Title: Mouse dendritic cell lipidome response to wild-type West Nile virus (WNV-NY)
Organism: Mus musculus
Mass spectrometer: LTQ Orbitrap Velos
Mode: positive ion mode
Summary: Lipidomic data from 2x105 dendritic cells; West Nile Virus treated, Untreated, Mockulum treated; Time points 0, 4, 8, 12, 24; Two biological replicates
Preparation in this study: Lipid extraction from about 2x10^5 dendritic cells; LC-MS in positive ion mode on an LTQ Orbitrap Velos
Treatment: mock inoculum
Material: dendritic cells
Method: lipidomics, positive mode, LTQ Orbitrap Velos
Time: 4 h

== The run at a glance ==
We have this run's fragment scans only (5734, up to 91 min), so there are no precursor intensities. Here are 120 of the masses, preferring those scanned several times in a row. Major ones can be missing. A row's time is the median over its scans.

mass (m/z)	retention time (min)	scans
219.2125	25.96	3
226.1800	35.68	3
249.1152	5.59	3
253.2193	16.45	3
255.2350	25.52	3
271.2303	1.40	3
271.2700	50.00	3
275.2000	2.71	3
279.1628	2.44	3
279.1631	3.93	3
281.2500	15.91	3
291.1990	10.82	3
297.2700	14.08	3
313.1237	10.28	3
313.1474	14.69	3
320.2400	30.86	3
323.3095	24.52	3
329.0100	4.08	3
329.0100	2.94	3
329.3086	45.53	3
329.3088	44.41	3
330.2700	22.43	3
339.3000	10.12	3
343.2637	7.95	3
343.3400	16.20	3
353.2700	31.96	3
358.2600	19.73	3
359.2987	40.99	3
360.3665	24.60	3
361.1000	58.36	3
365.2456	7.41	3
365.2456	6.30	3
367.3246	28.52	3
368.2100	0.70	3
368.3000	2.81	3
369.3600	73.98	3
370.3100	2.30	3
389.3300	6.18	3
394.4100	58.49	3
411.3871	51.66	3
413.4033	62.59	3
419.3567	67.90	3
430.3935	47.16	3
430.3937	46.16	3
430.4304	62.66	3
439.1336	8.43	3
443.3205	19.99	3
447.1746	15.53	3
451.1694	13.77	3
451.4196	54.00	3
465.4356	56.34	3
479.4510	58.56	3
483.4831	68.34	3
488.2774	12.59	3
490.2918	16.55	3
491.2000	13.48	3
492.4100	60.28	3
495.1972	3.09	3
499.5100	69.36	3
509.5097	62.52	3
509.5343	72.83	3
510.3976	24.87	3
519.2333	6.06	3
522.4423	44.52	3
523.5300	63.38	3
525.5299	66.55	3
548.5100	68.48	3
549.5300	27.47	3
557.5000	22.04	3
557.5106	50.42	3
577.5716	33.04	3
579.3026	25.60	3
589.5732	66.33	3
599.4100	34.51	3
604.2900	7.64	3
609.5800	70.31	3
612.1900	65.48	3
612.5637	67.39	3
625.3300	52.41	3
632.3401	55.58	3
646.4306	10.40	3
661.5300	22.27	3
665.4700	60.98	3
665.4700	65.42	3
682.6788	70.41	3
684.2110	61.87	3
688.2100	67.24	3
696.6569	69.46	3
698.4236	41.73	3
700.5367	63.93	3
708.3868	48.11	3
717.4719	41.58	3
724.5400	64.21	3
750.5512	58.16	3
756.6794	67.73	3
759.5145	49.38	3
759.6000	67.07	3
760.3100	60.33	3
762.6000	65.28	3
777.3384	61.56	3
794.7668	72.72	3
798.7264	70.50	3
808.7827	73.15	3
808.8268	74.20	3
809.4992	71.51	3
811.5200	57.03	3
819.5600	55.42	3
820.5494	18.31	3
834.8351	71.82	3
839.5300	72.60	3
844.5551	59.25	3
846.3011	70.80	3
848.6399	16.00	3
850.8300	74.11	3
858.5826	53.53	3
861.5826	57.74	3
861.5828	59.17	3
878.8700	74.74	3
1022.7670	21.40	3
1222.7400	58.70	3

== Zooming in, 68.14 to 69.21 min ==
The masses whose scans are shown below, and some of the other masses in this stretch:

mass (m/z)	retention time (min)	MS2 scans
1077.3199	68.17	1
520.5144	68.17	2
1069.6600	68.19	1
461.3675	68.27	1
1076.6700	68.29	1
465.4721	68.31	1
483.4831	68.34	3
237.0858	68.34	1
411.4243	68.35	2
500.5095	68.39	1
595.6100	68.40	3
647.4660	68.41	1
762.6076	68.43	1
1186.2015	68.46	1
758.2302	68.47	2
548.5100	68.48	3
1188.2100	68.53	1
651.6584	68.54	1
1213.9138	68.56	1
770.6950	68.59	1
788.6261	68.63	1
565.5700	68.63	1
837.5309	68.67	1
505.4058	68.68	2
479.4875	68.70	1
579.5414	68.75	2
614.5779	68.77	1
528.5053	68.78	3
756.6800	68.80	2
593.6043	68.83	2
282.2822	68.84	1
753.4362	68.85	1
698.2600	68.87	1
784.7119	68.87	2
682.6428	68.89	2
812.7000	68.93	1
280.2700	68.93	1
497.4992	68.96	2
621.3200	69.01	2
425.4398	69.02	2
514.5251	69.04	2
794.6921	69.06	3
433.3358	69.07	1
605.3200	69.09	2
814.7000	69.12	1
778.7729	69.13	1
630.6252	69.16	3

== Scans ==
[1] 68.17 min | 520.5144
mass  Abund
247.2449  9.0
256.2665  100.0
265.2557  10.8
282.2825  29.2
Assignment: Tentatively N-hexadecanoyloctadec-9-enamide, CCCCCCCCC=CCCCCCCCC(=O)NC(=O)CCCCCCCCCCCCCCC or a related isomer (C34H65NO2, [M+H]+). (p = 0.61). Likely class: Fatty Acyls.
Peak formulas, by exact mass:
- 282.2825 C18H36NO+
- 265.2557 C18H33O+
- 256.2665 C16H34NO+
- 247.2449 C18H31+

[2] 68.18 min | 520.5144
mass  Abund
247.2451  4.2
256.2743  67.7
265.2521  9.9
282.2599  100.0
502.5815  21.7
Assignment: Ion formula C34H66NO2+; adduct and structure open. (p = 0.97). Likely class: Fatty Acyls. This scan alone may not settle the call.
Peak formulas, by exact mass:
- 247.2451 C18H31+

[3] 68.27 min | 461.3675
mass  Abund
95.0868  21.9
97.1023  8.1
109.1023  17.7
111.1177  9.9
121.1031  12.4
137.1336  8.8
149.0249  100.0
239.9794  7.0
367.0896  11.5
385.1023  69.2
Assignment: C29H49O4+; most likely C29H48O4 as [M+H]+. No structure assigned. (p = 0.82). Likely class: Benzene and substituted derivatives.
Candidates for C29H48O4 [M+H]+, with the chance of each:
- 1-O-decyl 2-O-undecyl benzene-1,2-dicarboxylate, CCCCCCCCCCCOC(=O)c1ccccc1C(=O)OCCCCCCCCCC 19%
- 2-henicosoxycarbonylbenzoic acid, CCCCCCCCCCCCCCCCCCCCCOC(=O)c1ccccc1C(=O)O 7%
- 1-O-decyl 2-O-(9-methyldecyl) benzene-1,2-dicarboxylate, CCCCCCCCCCOC(=O)c1ccccc1C(=O)OCCCCCCCCC(C)C 3%
- something else 71%
Peak formulas, by exact mass:
- 149.0249 C8H5O3+
- 137.1336 C10H17+
- 121.1031 C9H13+
- 111.1177 C8H15+
- 109.1023 C8H13+
- 97.1023 C7H13+
- 95.0868 C7H11+

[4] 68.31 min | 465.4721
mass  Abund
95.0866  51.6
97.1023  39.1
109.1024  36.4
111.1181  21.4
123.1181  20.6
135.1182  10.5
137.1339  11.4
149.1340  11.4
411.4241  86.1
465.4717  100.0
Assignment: Tentative formulas, best first: C31H61O2+ 0.60. Under C31H61O2+: assigned product ions: 411.4241 C27H55O2+, 149.1340 C11H17+, 137.1339 C10H17+, 135.1182 C10H15+, 123.1181 C9H15+, 111.1181 C8H15+, 109.1024 C8H13+, 97.1023 C7H13+, 95.0866 C7H11+.

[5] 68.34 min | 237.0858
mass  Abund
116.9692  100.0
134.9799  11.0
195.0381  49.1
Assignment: Probably not a sample metabolite as such: calcium adduct ion, CaC8H21O3S+. (p = 0.93)

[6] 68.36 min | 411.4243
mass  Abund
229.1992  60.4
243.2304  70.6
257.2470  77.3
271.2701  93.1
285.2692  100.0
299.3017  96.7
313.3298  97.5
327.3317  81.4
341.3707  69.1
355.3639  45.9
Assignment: Ion formula probably C27H55O2+. This scan alone may not settle the call. Some main peaks are unassigned, so the spectrum may be mixed.

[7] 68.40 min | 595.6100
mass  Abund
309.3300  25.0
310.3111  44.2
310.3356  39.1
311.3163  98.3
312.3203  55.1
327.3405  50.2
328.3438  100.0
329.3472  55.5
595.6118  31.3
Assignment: Ion formula probably C38H77N2O2+. What was isolated is the M+2 isotope of that ion.

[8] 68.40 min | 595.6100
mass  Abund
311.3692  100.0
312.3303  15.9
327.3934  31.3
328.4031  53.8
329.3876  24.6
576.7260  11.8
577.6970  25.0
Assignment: Ion formula probably C38H77N2O2+. What was isolated is the M+2 isotope of that ion.

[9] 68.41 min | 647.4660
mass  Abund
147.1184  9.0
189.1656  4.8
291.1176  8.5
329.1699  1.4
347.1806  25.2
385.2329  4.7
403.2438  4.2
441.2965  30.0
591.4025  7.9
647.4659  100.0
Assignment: Tentatively Irgafos 168, CC(C)(C)c1ccc(OP(Oc2ccc(C(C)(C)C)cc2C(C)(C)C)Oc2ccc(C(C)(C)C)cc2C(C)(C)C)c(C(C)(C)C)c1 or a related isomer (C42H63O3P, [M+H]+). (p = 0.61). Likely class: Benzene and substituted derivatives.
Candidates for C42H63O3P [M+H]+, with the chance of each:
- Irgafos 168, CC(C)(C)c1ccc(OP(Oc2ccc(C(C)(C)C)cc2C(C)(C)C)Oc2ccc(C(C)(C)C)cc2C(C)(C)C)c(C(C)(C)C)c1 32%
- tris(3,5-ditert-butylphenyl) phosphite, CC(C)(C)c1cc(OP(Oc2cc(C(C)(C)C)cc(C(C)(C)C)c2)Oc2cc(C(C)(C)C)cc(C(C)(C)C)c2)cc(C(C)(C)C)c1 4%
- something else 64%
Peak formulas, by exact mass:
- 647.4659 C42H64O3P+ precursor
- 591.4025 C38H56O3P+
- 403.2438 C24H36O3P+
- 347.1806 C20H28O3P+
- 291.1176 C16H20O3P+
- 189.1656 C14H21+
- 147.1184 C11H15+

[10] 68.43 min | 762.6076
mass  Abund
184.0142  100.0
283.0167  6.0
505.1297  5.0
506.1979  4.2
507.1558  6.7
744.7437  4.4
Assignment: Ion formula probably C42H85NO8P+. (p = 0.77) Likely class: Glycerophospholipids.

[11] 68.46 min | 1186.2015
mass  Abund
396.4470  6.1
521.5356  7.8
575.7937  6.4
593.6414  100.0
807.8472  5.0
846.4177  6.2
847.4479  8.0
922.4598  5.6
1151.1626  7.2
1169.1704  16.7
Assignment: Ion formula probably C76H153N4O4+. This ion alone may not settle the call. Some main peaks are unassigned, so the spectrum may be mixed.

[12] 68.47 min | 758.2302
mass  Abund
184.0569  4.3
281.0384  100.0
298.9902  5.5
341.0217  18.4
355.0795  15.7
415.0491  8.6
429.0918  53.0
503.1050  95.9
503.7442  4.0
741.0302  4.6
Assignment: Likely siloxane background ion. This scan alone may not settle the call. (p = 0.93)

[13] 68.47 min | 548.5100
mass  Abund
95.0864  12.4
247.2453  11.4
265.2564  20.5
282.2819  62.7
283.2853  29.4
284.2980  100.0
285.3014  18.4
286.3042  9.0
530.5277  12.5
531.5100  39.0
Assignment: Tentative formulas, best first: C35H66NO3+ 0.54. The first would be C35H65NO3 as [M+H]+. Under C35H66NO3+: fragment formulas: 284.2980 C18H38NO+, 282.2819 C18H36NO+, 265.2564 C18H33O+, 247.2453 C18H31+, 95.0864 C7H11+.

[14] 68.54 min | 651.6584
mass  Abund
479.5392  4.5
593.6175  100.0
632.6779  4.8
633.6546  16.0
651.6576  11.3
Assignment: Likely inorganic or metal-containing ion. This scan alone may not settle the call. (p = 0.75)

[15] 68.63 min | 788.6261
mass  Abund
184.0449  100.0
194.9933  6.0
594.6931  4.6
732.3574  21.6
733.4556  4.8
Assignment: Ion formula probably C44H87NO8P+. (p = 0.87) Likely class: Glycerophospholipids. This scan alone may not settle the call.

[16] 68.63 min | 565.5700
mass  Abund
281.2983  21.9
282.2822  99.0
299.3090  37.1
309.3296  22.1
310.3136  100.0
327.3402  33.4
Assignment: [M+H]+ of C36H72N2O2; probably N-[2-(hexadecanoylamino)ethyl]octadecanamide, CCCCCCCCCCCCCCCCCC(=O)NCCNC(=O)CCCCCCCCCCCCCCC or a near isomer. (p = 0.73). Likely class: Fatty Acyls.
Peak formulas, by exact mass:
- 327.3402 C20H43N2O+
- 310.3136 C20H40NO+
- 309.3296 C20H41N2+
- 299.3090 C18H39N2O+
- 282.2822 C18H36NO+
- 281.2983 C18H37N2+

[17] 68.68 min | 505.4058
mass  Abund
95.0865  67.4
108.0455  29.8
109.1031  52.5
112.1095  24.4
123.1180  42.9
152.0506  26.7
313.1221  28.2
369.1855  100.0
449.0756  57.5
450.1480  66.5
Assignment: Fragments with one fitting formula: 123.1180 C9H15+, 109.1031 C8H13+, 95.0865 C7H11+.

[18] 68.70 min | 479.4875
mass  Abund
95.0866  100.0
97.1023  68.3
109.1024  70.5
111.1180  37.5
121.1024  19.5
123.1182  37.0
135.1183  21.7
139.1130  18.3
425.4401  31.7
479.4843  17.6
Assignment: Ion formula probably C32H63O2+. (p = 0.58).
Peak formulas, by exact mass:
- 479.4843 C32H63O2+ precursor
- 425.4401 C28H57O2+
- 139.1130 C9H15O+
- 135.1183 C10H15+
- 123.1182 C9H15+
- 121.1024 C9H13+
- 111.1180 C8H15+
- 109.1024 C8H13+
- 97.1023 C7H13+
- 95.0866 C7H11+

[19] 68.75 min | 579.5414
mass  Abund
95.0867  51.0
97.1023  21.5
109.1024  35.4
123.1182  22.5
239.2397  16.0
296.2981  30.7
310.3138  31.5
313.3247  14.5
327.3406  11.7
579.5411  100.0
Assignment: Ion formula probably C37H71O4+.
Peak formulas, by exact mass:
- 579.5411 C37H71O4+ precursor
- 239.2397 C16H31O+
- 123.1182 C9H15+
- 109.1024 C8H13+
- 97.1023 C7H13+
- 95.0867 C7H11+

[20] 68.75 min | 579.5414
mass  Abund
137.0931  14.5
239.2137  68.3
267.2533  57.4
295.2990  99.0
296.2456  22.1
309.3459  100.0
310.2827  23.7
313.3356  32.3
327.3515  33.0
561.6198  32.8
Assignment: Ion formula C37H71O4+; adduct and structure open. This scan alone may not settle the call. Some main peaks are unassigned, so the spectrum may be mixed.

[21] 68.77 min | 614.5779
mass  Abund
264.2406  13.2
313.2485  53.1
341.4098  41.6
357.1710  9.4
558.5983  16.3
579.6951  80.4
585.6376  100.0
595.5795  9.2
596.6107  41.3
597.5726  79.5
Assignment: Ion formula probably C37H76NO5+. This scan alone may not settle the call. Some main peaks are unassigned, so the spectrum may be mixed.

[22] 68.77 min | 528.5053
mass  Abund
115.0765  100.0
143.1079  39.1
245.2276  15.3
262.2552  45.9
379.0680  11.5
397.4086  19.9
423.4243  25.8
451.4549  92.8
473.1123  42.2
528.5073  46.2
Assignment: Ion formula probably C32H66NO4+. (p = 0.77).
Peak formulas, by exact mass:
- 528.5073 C32H66NO4+ precursor
- 451.4549 C30H59O2+
- 423.4243 C28H55O2+
- 397.4086 C26H53O2+
- 262.2552 C18H32N+
- 245.2276 C18H29+
- 143.1079 C8H15O2+
- 115.0765 C6H11O2+

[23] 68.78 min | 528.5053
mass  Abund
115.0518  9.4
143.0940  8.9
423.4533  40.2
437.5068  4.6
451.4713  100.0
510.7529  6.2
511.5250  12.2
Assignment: Ion formula probably C32H66NO4+. This scan alone may not settle the call.

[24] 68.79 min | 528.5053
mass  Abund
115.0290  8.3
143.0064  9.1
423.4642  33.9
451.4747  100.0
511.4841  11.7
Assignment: Ion formula probably C32H66NO4+. This scan alone may not settle the call.

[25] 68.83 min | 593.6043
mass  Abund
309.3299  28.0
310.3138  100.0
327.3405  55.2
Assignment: [M+H]+ of C38H76N2O2; probably CCCCCCCCCCCCCCCCCC(=O)NCCNC(=O)CCCCCCCCCCCCCCCCC or a near isomer. (p = 0.75). Likely class: Fatty Acyls.
Peak formulas, by exact mass:
- 327.3405 C20H43N2O+
- 310.3138 C20H40NO+
- 309.3299 C20H41N2+

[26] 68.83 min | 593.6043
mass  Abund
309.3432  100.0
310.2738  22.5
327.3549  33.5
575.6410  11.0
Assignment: [M+H]+ of C38H76N2O2; probably CCCCCCCCCCCCCCCCCC(=O)NCCNC(=O)CCCCCCCCCCCCCCCCC or a near isomer. (p = 0.71) Likely class: Fatty Acyls. This scan alone may not settle the call.

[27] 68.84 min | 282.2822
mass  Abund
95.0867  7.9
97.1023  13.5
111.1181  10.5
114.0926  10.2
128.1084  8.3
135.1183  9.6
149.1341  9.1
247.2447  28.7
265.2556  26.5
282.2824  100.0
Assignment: A weak lead: FA 18:1 amide, C18H35NO, [M+H]+. (p = 0.53).
Peak formulas, by exact mass:
- 282.2824 C18H36NO+ precursor
- 265.2556 C18H33O+
- 247.2447 C18H31+
- 149.1341 C11H17+
- 135.1183 C10H15+
- 128.1084 C7H14NO+
- 114.0926 C6H12NO+
- 111.1181 C8H15+
- 97.1023 C7H13+
- 95.0867 C7H11+

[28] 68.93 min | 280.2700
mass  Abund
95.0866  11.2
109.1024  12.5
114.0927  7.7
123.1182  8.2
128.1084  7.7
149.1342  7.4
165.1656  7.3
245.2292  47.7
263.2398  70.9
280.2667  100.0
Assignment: No annotation.

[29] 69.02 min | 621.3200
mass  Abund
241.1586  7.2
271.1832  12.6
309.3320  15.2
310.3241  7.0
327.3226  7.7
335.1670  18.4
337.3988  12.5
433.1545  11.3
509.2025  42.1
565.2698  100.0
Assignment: Ion formula C33H51O7P2+; adduct and structure open. This scan alone may not settle the call. Some main peaks are unassigned, so the spectrum may be mixed.

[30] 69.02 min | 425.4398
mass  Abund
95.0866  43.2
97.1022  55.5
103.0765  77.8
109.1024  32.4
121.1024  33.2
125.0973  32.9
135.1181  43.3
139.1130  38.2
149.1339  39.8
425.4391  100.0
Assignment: Tentatively methyl heptacosanoate, CCCCCCCCCCCCCCCCCCCCCCCCCCC(=O)OC or a related isomer (C28H56O2, [M+H]+). (p = 0.50).
Candidates for C28H56O2 [M+H]+, with the chance of each:
- methyl heptacosanoate, CCCCCCCCCCCCCCCCCCCCCCCCCCC(=O)OC 21%
- ethyl hexacosanoate, CCCCCCCCCCCCCCCCCCCCCCCCCC(=O)OCC 4%
- octacosanoate, CCCCCCCCCCCCCCCCCCCCCCCCCCCC(=O)O 3%
- something else 72%
Peak formulas, by exact mass:
- 425.4391 C28H57O2+ precursor
- 149.1339 C11H17+
- 139.1130 C9H15O+
- 135.1181 C10H15+
- 125.0973 C8H13O+
- 121.1024 C9H13+
- 109.1024 C8H13+
- 103.0765 C5H11O2+
- 97.1022 C7H13+
- 95.0866 C7H11+

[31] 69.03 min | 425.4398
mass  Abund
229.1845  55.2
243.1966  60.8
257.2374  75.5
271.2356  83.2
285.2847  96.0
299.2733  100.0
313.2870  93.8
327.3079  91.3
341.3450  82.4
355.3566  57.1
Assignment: Ion formula probably C28H57O2+. Some main peaks are unassigned, so the spectrum may be mixed.

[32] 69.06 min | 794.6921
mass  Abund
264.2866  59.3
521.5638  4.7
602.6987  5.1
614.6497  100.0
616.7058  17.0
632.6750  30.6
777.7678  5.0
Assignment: Ion formula C48H92NO7+; adduct and structure open. This scan alone may not settle the call.

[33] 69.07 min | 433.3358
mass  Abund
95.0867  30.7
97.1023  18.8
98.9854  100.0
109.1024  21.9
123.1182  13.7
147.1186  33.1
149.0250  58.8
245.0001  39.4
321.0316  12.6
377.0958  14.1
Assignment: Ion formula probably C27H45O4+. (p = 0.57).
Peak formulas, by exact mass:
- 149.0250 C8H5O3+
- 147.1186 C11H15+
- 123.1182 C9H15+
- 109.1024 C8H13+
- 97.1023 C7H13+
- 95.0867 C7H11+

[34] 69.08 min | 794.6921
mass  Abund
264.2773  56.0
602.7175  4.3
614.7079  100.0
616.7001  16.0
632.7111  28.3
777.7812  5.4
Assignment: Ion formula C48H92NO7+; adduct and structure open. This scan alone may not settle the call. Some main peaks are unassigned, so the spectrum may be mixed.

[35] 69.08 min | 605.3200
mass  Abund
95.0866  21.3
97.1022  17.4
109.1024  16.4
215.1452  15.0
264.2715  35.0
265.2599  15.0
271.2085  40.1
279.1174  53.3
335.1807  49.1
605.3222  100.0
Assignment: Tentatively Bis (2,4-di-tert-butylphenyl) pentaerythritol diphosphite, CC(C)(C)c1ccc(OP2OCC3(CO2)COP(Oc2ccc(C(C)(C)C)cc2C(C)(C)C)OC3)c(C(C)(C)C)c1 (C33H50O6P2, [M+H]+). (p = 0.52).
Candidates for C33H50O6P2 [M+H]+, with the chance of each:
- Bis (2,4-di-tert-butylphenyl) pentaerythritol diphosphite, CC(C)(C)c1ccc(OP2OCC3(CO2)COP(Oc2ccc(C(C)(C)C)cc2C(C)(C)C)OC3)c(C(C)(C)C)c1 52%
- CC(C)Cc1ccc(OP2OCC3(COP(Oc4ccc(C(C)(C)C)cc4CC(C)C)OC3)CO2)c(C(C)(C)C)c1 13%
- something else 35%
Peak formulas, by exact mass:
- 605.3222 C33H51O6P2+ precursor
- 279.1174 C15H20O3P+
- 271.2085 C19H27O+
- 215.1452 C15H19O+
- 109.1024 C8H13+
- 97.1022 C7H13+
- 95.0866 C7H11+

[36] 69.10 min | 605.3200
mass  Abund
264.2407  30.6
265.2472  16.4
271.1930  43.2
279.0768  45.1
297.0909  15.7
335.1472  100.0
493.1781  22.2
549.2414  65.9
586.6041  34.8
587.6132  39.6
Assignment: Ion formula probably C33H51O6P2+. This scan alone may not settle the call.

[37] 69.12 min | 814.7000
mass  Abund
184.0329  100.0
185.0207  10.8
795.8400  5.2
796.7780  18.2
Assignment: Ion formula probably C51H92NO6+.

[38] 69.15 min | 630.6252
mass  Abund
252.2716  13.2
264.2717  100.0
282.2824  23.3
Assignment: A weak lead: Cer 42:2;O2, C42H81NO3, [M+H-H2O]+. (p = 0.67).
Peak formulas, by exact mass:
- 282.2824 C18H36NO+
- 264.2717 C18H34N+
- 252.2716 C17H34N+

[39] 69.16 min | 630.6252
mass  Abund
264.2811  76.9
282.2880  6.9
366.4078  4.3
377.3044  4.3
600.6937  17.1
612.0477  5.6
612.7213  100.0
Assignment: Ion formula C42H80NO2+; adduct and structure open. This scan alone may not settle the call. Some main peaks are unassigned, so the spectrum may be mixed.

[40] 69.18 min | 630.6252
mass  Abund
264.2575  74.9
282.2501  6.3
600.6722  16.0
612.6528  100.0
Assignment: Ion formula C42H80NO2+; adduct and structure open. This scan alone may not settle the call. Some main peaks are unassigned, so the spectrum may be mixed.

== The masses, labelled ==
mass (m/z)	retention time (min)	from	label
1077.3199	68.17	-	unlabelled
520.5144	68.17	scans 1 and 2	tentatively N-hexadecanoyloctadec-9-enamide or an isomer, C34H65NO2 [M+H]+, usually a lab contaminant
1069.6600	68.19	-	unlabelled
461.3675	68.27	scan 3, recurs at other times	probably C29H48O4 [M+H]+ (perhaps background, or a peak's tail)
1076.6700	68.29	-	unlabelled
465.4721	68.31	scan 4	unlabelled
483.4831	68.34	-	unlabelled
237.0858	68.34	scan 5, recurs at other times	probably a calcium adduct ion (perhaps background, or a peak's tail)
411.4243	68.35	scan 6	tentatively C27H55O2+ (the spectrum may be mixed)
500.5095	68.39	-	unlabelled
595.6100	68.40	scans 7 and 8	perhaps an isotope peak of C38H77N2O2+
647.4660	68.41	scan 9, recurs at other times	tentatively Irgafos 168 or an isomer, C42H63O3P [M+H]+, usually a lab contaminant (perhaps background, or a peak's tail)
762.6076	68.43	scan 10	tentatively C42H85NO8P+
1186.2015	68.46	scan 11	tentatively C76H153N4O4+ (the spectrum may be mixed)
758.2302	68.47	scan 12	probably a siloxane background ion
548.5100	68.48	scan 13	unlabelled
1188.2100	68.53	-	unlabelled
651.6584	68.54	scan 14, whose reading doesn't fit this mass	unlabelled
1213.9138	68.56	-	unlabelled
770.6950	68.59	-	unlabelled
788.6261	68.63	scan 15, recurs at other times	tentatively C44H87NO8P+ (perhaps background, or a peak's tail)
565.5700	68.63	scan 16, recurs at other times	likely N-[2-(hexadecanoylamino)ethyl]octadecanamide or an isomer, C36H72N2O2 [M+H]+, usually a lab contaminant (perhaps background, or a peak's tail)
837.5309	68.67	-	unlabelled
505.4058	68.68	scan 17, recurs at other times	unlabelled (perhaps background, or a peak's tail)
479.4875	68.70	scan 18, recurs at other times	tentatively C32H63O2+ (perhaps background, or a peak's tail)
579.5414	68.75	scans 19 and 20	tentatively C37H71O4+
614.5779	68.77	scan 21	tentatively C37H76NO5+ (the spectrum may be mixed)
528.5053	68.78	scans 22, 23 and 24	tentatively C32H66NO4+
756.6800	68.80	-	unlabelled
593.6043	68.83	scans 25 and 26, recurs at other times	likely CCCCCCCCCCCCCCCCCC(=O)NCCNC(=O)CCCCCCCCCCCCCCCCC or an isomer, C38H76N2O2 [M+H]+, usually a lab contaminant (perhaps background, or a peak's tail)
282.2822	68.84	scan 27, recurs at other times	tentatively FA 18:1 amide, C18H35NO [M+H]+, usually a lab contaminant (perhaps background, or a peak's tail)
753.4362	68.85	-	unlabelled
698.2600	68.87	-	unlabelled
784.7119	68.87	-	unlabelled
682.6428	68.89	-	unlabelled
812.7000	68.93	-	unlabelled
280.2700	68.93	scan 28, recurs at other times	unlabelled (perhaps background, or a peak's tail)
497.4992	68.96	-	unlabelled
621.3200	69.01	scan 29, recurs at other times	probably C33H51O7P2+ (the spectrum may be mixed) (perhaps background, or a peak's tail)
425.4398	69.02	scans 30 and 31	tentatively methyl heptacosanoate or an isomer, C28H56O2 [M+H]+
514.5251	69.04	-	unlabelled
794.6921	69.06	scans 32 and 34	probably C48H92NO7+
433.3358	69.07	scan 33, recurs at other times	tentatively C27H45O4+ (perhaps background, or a peak's tail)
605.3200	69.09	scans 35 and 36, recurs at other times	tentatively Bis (2,4-di-tert-butylphenyl) pentaerythritol diphosphite, C33H50O6P2 [M+H]+, usually a lab contaminant (perhaps background, or a peak's tail)
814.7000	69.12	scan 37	tentatively C51H92NO6+
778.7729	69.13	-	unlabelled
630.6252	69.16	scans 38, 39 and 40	tentatively Cer 42:2;O2, C42H81NO3 [M+H-H2O]+